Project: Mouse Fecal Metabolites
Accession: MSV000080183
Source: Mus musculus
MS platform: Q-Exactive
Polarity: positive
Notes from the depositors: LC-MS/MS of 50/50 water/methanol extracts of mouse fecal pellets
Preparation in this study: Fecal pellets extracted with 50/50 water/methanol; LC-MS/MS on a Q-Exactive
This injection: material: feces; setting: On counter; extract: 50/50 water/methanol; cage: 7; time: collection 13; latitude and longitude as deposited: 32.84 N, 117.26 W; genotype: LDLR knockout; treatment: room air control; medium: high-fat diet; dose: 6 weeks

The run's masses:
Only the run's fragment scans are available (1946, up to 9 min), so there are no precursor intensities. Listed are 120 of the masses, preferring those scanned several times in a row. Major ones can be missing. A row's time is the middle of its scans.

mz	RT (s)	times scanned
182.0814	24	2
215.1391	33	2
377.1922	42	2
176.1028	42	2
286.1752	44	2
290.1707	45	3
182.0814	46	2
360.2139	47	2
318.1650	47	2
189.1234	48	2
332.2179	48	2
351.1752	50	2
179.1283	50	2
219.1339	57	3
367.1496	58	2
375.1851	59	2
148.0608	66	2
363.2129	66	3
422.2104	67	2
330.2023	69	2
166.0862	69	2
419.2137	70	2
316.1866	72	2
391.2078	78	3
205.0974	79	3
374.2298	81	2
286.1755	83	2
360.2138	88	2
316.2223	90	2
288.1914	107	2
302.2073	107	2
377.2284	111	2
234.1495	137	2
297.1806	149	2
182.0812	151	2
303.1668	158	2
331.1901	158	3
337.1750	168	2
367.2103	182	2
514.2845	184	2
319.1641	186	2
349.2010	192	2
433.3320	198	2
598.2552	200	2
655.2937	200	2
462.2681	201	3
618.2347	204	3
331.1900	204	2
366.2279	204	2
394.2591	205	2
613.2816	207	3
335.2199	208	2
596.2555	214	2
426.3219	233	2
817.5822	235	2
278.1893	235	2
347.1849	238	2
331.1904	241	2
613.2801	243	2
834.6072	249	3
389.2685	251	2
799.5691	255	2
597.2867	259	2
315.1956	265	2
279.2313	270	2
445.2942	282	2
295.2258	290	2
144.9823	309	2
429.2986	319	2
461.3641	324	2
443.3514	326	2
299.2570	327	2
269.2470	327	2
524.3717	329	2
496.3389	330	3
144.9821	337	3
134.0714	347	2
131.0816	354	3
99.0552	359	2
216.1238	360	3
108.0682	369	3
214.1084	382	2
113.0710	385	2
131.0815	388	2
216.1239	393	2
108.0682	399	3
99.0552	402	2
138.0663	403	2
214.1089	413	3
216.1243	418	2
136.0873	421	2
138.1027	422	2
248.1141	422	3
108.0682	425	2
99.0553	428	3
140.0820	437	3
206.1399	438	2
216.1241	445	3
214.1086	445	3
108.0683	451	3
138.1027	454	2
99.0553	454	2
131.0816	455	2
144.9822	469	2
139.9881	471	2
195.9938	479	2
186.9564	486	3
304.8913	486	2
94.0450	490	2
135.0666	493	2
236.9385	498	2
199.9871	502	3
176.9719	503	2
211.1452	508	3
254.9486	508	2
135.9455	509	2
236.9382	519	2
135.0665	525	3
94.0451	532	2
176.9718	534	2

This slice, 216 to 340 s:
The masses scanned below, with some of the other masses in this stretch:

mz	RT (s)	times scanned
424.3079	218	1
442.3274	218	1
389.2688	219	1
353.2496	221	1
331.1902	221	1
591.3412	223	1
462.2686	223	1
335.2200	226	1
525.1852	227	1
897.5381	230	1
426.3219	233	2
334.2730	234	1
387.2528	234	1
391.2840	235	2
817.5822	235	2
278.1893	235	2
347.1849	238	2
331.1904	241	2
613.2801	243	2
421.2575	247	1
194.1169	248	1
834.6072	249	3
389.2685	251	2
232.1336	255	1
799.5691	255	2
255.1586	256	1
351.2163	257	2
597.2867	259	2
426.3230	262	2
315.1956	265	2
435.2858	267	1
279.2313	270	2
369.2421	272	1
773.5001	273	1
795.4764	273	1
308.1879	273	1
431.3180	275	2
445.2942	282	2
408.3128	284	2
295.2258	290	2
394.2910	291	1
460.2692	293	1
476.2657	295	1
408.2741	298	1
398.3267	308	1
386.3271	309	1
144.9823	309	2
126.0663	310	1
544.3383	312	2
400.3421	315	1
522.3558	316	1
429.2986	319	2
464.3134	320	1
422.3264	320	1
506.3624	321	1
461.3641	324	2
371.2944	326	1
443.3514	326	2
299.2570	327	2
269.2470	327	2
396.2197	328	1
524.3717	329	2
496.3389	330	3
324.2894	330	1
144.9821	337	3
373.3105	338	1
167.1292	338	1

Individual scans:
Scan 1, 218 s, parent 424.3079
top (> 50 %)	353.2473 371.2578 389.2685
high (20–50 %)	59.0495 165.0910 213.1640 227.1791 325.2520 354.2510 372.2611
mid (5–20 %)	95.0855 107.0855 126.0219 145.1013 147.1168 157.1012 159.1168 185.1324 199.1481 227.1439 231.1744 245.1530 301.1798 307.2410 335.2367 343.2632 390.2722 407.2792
[M+NH4]+ of C24H38O5; probably 3-alpha-7-beta-12-keto, CC(CCC(=O)O)C1CCC2C3C(O)CC4CC(O)CCC4(C)C3CC(=O)C12C or a near isomer. Estimated probability 0.79.
Structure candidates for C24H38O5 [M+NH4]+, most likely first:
  3-alpha-7-beta-12-keto, CC(CCC(=O)O)C1CCC2C3C(O)CC4CC(O)CCC4(C)C3CC(=O)C12C: 40%
  3alpha,12beta-Dihydroxy-11-oxo-5beta-cholan-24-oic Acid, CC(CCC(=O)O)C1CCC2C3CCC4CC(O)CCC4(C)C3C(=O)C(O)C12C: 10%
  CC(CCC(=O)O)C1CCC2C3OC(=O)CC4CC(O)CCC4(C)C3CCC12C: 4%
  other: 46%

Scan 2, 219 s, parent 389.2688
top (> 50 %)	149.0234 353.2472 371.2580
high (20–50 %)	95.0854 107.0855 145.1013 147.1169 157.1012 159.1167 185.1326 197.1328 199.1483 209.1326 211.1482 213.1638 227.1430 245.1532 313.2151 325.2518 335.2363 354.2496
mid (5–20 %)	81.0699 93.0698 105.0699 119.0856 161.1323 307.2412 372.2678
Comes out with scan 1, and the two masses fit one molecule, C24H38O5, as [M+NH4]+ there and [M+H-H2O]+ here. So this ion is probably C24H37O4+.

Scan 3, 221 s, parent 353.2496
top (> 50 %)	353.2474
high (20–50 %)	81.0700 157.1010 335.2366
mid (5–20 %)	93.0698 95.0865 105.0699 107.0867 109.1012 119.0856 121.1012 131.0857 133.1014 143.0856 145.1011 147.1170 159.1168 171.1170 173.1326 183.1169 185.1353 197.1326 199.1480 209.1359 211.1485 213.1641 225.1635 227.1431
The ion is C24H33O2+. May be an in-source fragment. Estimated probability 0.99.

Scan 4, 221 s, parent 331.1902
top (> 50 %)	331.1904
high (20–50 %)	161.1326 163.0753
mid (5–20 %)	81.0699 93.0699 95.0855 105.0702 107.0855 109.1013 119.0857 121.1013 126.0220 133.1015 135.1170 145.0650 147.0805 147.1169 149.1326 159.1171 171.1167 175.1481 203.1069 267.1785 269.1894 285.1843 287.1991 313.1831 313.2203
The ion is C20H27O4+. Estimated probability 1.00.

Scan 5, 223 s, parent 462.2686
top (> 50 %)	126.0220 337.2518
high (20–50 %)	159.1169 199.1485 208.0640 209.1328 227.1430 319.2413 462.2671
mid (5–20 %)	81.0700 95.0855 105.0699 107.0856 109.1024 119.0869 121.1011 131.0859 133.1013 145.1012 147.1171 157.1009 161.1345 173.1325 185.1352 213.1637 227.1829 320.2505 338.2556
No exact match. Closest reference: (((7a,12b)-7,12-dihydroxy-24-oxocholan-24-yl)amino)ethanesulfonic acid, CC(CCC(=O)NCCS(=O)(=O)O)C1CCC2C3C(O)CC4CCCCC4(C)C3CC(O)C12C ([M+H-2H2O]+ 464.2829), shifted by -2.0157 (-H2). That gives C26H40NO4S+. The link is tentative.

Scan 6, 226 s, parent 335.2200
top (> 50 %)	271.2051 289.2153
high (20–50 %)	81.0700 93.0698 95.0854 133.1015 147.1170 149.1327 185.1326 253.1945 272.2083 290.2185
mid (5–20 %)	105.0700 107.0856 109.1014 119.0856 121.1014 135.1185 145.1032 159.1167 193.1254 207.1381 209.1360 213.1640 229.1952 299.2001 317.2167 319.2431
Ion C20H31O4+, likely [M+H]+ of C20H30O4; structure open. Estimated probability 0.95.
Structure candidates for C20H30O4 [M+H]+, most likely first:
  Agathic acid, C=C1CCC2C(C)(C(=O)O)CCCC2(C)C1CCC(C)=CC(=O)O: 17%
  C=CC1(C)CC(O)C2(CCC3C(C)(C(=O)O)CCCC3(C)C2=O)C1: 11%
  CC1(C(=O)O)CCCC2(C)C3CCC4CC3(CCC12)CC4C(=O)O: 7%
  other: 65%

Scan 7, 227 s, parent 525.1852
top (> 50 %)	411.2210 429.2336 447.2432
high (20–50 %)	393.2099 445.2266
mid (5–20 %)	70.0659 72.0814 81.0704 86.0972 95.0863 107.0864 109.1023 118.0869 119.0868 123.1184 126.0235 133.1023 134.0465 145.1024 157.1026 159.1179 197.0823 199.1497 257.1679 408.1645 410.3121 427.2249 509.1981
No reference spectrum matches. No formula scored well. Precursor loses SO3 to 445.2266. By mass alone: 107.0864 C8H11+, 95.0863 C7H11+, 86.0972 C5H12N+, 81.0704 C6H9+, 70.0659 C4H8N+. Commonly read as 70.0659 (proline immonium), though other structures fit.

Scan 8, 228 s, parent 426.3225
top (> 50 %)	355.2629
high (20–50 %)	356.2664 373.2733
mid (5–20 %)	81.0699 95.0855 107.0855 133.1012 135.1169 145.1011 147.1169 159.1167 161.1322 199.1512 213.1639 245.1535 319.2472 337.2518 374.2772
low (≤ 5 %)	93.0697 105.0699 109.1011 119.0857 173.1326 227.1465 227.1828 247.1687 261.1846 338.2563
Neutral formula C24H40O5 ([M+NH4]+); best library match cholic acid, SMILES CC(CCC(=O)O)C1CCC2C3C(O)CC4CC(O)CCC4(C)C3CC(O)C12C. A positional isomer or stereoisomer could give the same spectrum.

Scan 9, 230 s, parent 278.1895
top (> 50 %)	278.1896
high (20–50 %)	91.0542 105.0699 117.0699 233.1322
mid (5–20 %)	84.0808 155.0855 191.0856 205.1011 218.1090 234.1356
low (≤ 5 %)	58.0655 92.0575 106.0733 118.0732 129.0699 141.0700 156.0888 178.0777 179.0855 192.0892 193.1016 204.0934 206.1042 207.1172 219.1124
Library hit: Amitriptyline; C20H23N; [M+H]+; CN(C)CCC=C1c2ccccc2CCc2ccccc21.

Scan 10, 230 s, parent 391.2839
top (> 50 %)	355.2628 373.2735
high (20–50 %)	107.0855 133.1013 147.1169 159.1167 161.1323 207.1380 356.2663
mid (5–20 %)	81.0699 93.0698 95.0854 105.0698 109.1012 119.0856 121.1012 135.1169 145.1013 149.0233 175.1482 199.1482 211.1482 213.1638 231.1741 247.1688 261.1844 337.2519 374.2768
cholic acid, C24H40O5, [M+H-H2O]+, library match (level 2). SMILES CC(CCC(=O)O)C1CCC2C3C(O)CC4CC(O)CCC4(C)C3CC(O)C12C Could also be 1,3,12-Trihydroxycholan-24-oic acid (CC(CCC(=O)O)C1CCC2C3CCC4CC(O)CC(O)C4(C)C3CC(O)C12C).

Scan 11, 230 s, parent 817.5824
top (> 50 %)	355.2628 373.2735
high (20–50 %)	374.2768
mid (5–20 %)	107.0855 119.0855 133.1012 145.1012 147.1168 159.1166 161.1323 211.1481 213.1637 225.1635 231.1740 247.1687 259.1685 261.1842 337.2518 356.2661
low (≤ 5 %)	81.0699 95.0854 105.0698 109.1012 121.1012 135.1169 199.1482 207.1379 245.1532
Appears at about the same time as scan 8, and together they fit one molecule, C24H40O5, as [M+NH4]+ there and [2M+H]+ here. The ion is then C48H81O10+.

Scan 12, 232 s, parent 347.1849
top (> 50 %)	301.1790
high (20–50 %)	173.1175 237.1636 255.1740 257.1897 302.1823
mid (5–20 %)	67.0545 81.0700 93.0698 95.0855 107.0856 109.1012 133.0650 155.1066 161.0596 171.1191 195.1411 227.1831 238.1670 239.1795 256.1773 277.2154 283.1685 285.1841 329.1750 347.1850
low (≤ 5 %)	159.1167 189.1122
Ion C20H27O5+, likely [M+H]+ of C20H26O5; structure open. Estimated probability 0.94.

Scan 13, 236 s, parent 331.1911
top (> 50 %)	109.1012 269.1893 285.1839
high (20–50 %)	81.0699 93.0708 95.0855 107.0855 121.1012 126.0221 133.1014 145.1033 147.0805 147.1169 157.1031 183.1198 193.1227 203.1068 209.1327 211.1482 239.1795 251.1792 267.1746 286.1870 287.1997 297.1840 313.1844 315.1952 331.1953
Ion C20H27O4+, likely [M+H]+ of C20H26O4; structure open. Estimated probability 0.84.
Structure candidates for C20H26O4 [M+H]+, most likely first:
  CC(C(=O)O)c1ccc2c(c1)CCC1C(C)(C(=O)O)CCCC21C: 5%
  15-Hydroxy-7-oxodehydroabietic acid, CC(C)(O)c1ccc2c(c1)C(=O)CC1C(C)(C(=O)O)CCCC21C: 5%
  other: 90%

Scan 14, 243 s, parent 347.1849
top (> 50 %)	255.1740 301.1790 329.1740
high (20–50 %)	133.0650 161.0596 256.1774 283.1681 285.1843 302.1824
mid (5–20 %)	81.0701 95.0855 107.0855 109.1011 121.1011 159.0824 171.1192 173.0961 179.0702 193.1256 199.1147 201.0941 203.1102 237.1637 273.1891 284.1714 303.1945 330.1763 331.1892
Ion C20H27O5+, likely [M+H]+ of C20H26O5; structure open. Estimated probability 0.96.

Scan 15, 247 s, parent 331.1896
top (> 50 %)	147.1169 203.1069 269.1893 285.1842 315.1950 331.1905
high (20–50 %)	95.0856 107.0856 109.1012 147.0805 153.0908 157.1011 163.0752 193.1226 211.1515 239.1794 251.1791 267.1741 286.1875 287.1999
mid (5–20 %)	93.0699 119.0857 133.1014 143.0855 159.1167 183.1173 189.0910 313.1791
The ion is C20H27O4+. Estimated probability 1.00.

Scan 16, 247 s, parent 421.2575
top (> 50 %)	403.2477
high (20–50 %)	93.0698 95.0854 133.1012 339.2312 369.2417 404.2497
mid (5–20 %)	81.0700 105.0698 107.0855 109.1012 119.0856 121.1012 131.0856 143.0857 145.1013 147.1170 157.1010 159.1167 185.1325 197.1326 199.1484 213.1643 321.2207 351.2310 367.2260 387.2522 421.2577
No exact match. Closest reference: Digitoxigenin, CC12CCC(O)CC1CCC1C2CCC2(C)C(C3=CC(=O)OC3)CCC12O ([M+H]+ 375.2530), shifted by +46.0055 (+CH2O2). Ion C24H37O6+, neutral C24H36O6. The formula is firmer than the structure.

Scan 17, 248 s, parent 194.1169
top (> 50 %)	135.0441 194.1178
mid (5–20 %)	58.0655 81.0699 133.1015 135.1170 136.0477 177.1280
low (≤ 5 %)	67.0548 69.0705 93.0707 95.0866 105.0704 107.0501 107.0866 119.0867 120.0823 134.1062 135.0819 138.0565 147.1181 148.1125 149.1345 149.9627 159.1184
The ion is C11H16NO2+. Estimated probability 1.00.

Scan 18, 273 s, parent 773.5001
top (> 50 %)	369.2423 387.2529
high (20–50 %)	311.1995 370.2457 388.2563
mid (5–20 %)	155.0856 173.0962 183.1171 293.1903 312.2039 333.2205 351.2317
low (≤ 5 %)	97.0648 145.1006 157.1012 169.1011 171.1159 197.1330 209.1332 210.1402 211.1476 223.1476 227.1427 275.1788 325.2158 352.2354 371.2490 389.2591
The ion is C48H69O8+. Estimated probability 0.93.

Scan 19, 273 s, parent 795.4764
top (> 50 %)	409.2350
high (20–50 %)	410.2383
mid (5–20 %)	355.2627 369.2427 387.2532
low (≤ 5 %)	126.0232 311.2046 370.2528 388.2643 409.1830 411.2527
Ion formula probably C48H68NaO8+. Estimated probability 0.77.

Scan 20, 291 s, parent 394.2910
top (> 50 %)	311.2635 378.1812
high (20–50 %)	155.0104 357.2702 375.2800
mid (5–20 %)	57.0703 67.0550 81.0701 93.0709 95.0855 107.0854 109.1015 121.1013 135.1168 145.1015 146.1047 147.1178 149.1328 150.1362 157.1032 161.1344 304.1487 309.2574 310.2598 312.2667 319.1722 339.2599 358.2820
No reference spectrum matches. No formula scored well. By mass alone: 145.1015 C11H13+, 109.1015 C8H13+, 107.0854 C8H11+, 95.0855 C7H11+, 81.0701 C6H9+.

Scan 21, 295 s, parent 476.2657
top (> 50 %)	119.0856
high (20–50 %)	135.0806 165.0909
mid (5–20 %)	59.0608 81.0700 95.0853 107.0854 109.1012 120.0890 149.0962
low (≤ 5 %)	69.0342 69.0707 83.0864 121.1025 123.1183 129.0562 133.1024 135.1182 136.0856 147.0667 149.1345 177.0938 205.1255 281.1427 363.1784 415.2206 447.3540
Formula C25H35N5O3 ([M+Na]+), rings plus double bonds: 11. No structure assigned.

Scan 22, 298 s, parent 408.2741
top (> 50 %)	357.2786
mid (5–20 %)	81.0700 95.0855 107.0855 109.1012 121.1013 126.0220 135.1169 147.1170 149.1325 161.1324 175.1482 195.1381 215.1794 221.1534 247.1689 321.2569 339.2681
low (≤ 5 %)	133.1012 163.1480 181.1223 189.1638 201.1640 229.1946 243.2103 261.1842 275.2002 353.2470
Ion formula probably C23H38NO5+. Much of the strong signal is not assigned to this ion.

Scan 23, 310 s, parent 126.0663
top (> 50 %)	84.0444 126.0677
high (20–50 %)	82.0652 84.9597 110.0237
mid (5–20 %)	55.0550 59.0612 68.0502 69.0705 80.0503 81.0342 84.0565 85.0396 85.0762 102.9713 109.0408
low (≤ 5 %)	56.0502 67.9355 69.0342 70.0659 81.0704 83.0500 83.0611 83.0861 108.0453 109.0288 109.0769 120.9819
Ion C5H8N3O+, likely [M+H]+ of C5H7N3O; structure open. Estimated probability 0.98.
Structure candidates for C5H7N3O [M+H]+, most likely first:
  2-amino-4-hydroxy-6-methylpyrimidine, Cc1cc(O)nc(N)n1: 27%
  5-methylcytosine, Cc1cnc(=O)[nH]c1N: 3%
  other: 70%

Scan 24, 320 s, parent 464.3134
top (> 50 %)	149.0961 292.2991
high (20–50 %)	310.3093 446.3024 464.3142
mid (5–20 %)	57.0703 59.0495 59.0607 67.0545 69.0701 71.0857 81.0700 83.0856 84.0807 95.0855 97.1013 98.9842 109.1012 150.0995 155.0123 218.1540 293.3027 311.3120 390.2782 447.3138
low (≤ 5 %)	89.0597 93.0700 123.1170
The ion is C25H47KNO4+. Estimated probability 0.94. Likely class: Fatty Acyls. Another ion of the same compound would help confirm this.

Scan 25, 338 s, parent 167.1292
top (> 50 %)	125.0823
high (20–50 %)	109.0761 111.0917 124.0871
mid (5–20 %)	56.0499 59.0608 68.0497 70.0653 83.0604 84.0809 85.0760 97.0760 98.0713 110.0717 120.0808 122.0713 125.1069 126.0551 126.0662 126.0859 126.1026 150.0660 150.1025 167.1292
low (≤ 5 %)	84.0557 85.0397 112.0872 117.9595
The ion is C8H15N4+. Estimated probability 1.00.

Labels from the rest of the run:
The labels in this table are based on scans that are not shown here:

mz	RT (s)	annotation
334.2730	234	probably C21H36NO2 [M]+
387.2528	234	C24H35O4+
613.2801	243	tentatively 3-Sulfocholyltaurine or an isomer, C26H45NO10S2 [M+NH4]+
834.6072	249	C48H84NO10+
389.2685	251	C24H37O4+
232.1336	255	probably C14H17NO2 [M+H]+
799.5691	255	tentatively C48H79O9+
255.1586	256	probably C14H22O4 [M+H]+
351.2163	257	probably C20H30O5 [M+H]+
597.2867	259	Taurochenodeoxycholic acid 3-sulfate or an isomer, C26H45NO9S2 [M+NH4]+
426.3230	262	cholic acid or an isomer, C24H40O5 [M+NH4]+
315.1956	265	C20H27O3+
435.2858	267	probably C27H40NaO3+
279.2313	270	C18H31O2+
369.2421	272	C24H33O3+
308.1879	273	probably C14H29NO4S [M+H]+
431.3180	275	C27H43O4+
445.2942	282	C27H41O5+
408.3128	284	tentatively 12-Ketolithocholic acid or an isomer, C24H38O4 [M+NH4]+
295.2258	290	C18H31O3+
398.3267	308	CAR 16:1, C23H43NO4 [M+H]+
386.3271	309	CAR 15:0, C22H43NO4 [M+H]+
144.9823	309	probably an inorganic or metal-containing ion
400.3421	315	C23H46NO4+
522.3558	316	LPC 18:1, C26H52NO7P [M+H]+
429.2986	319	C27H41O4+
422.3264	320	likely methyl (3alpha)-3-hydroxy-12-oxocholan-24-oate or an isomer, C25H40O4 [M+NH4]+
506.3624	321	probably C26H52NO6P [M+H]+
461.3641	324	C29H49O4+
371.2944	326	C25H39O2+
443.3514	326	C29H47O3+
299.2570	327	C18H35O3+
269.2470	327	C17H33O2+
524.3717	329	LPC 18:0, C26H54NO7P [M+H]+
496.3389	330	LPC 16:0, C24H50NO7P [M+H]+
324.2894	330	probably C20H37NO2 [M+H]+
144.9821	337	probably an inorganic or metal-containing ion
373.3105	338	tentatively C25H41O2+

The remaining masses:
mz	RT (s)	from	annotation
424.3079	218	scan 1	likely 3-alpha-7-beta-12-keto or an isomer, C24H38O5 [M+NH4]+
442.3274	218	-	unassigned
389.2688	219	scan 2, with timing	probably [M+H-H2O]+ of the molecule that gives 424.3079 (likely 3-alpha-7-beta-12-keto or an isomer)
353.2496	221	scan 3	C24H33O2+
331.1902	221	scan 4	C20H27O4+
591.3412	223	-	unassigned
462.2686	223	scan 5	C26H40NO4S+
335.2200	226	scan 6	probably C20H30O4 [M+H]+
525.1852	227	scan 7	unassigned
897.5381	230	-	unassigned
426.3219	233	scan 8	putatively cholic acid, C24H40O5 [M+NH4]+
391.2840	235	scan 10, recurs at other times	putatively cholic acid or an isomer, C24H40O5 [M+H-H2O]+ (perhaps background, or a peak's tail)
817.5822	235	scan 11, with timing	probably [2M+H]+ of the molecule that gives 426.3219 (putatively cholic acid)
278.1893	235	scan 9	putatively Amitriptyline, C20H23N [M+H]+
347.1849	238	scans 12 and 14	probably C20H26O5 [M+H]+
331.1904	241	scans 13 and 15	probably C20H26O4 [M+H]+
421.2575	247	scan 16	probably C24H36O6 [M+H]+
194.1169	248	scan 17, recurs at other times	C11H16NO2+ (perhaps background, or a peak's tail)
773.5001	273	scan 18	C48H69O8+
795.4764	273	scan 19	tentatively C48H68NaO8+
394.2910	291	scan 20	unassigned
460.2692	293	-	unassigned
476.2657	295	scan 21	probably C25H35N5O3 [M+Na]+
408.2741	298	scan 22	tentatively C23H38NO5+ (the spectrum may be mixed)
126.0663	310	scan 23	probably C5H7N3O [M+H]+
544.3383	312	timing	probably [M+Na]+ of the molecule that gives 522.3558 (LPC 18:1)
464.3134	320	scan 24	probably C25H47KNO4+
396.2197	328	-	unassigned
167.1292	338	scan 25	C8H15N4+

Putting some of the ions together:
- At 218 s, 2 masses probably come from one molecule, likely 3-alpha-7-beta-12-keto or an isomer (C24H38O5): 424.3079 [M+NH4]+ and 389.2688 [M+H-H2O]+.
- At 233 s, 2 masses probably come from one molecule, putatively cholic acid (C24H40O5): 426.3219 [M+NH4]+ and 817.5822 [2M+H]+.
- At 316 s, 2 masses probably come from one molecule, LPC 18:1 (C26H52NO7P): 522.3558 [M+H]+ and 544.3383 [M+Na]+.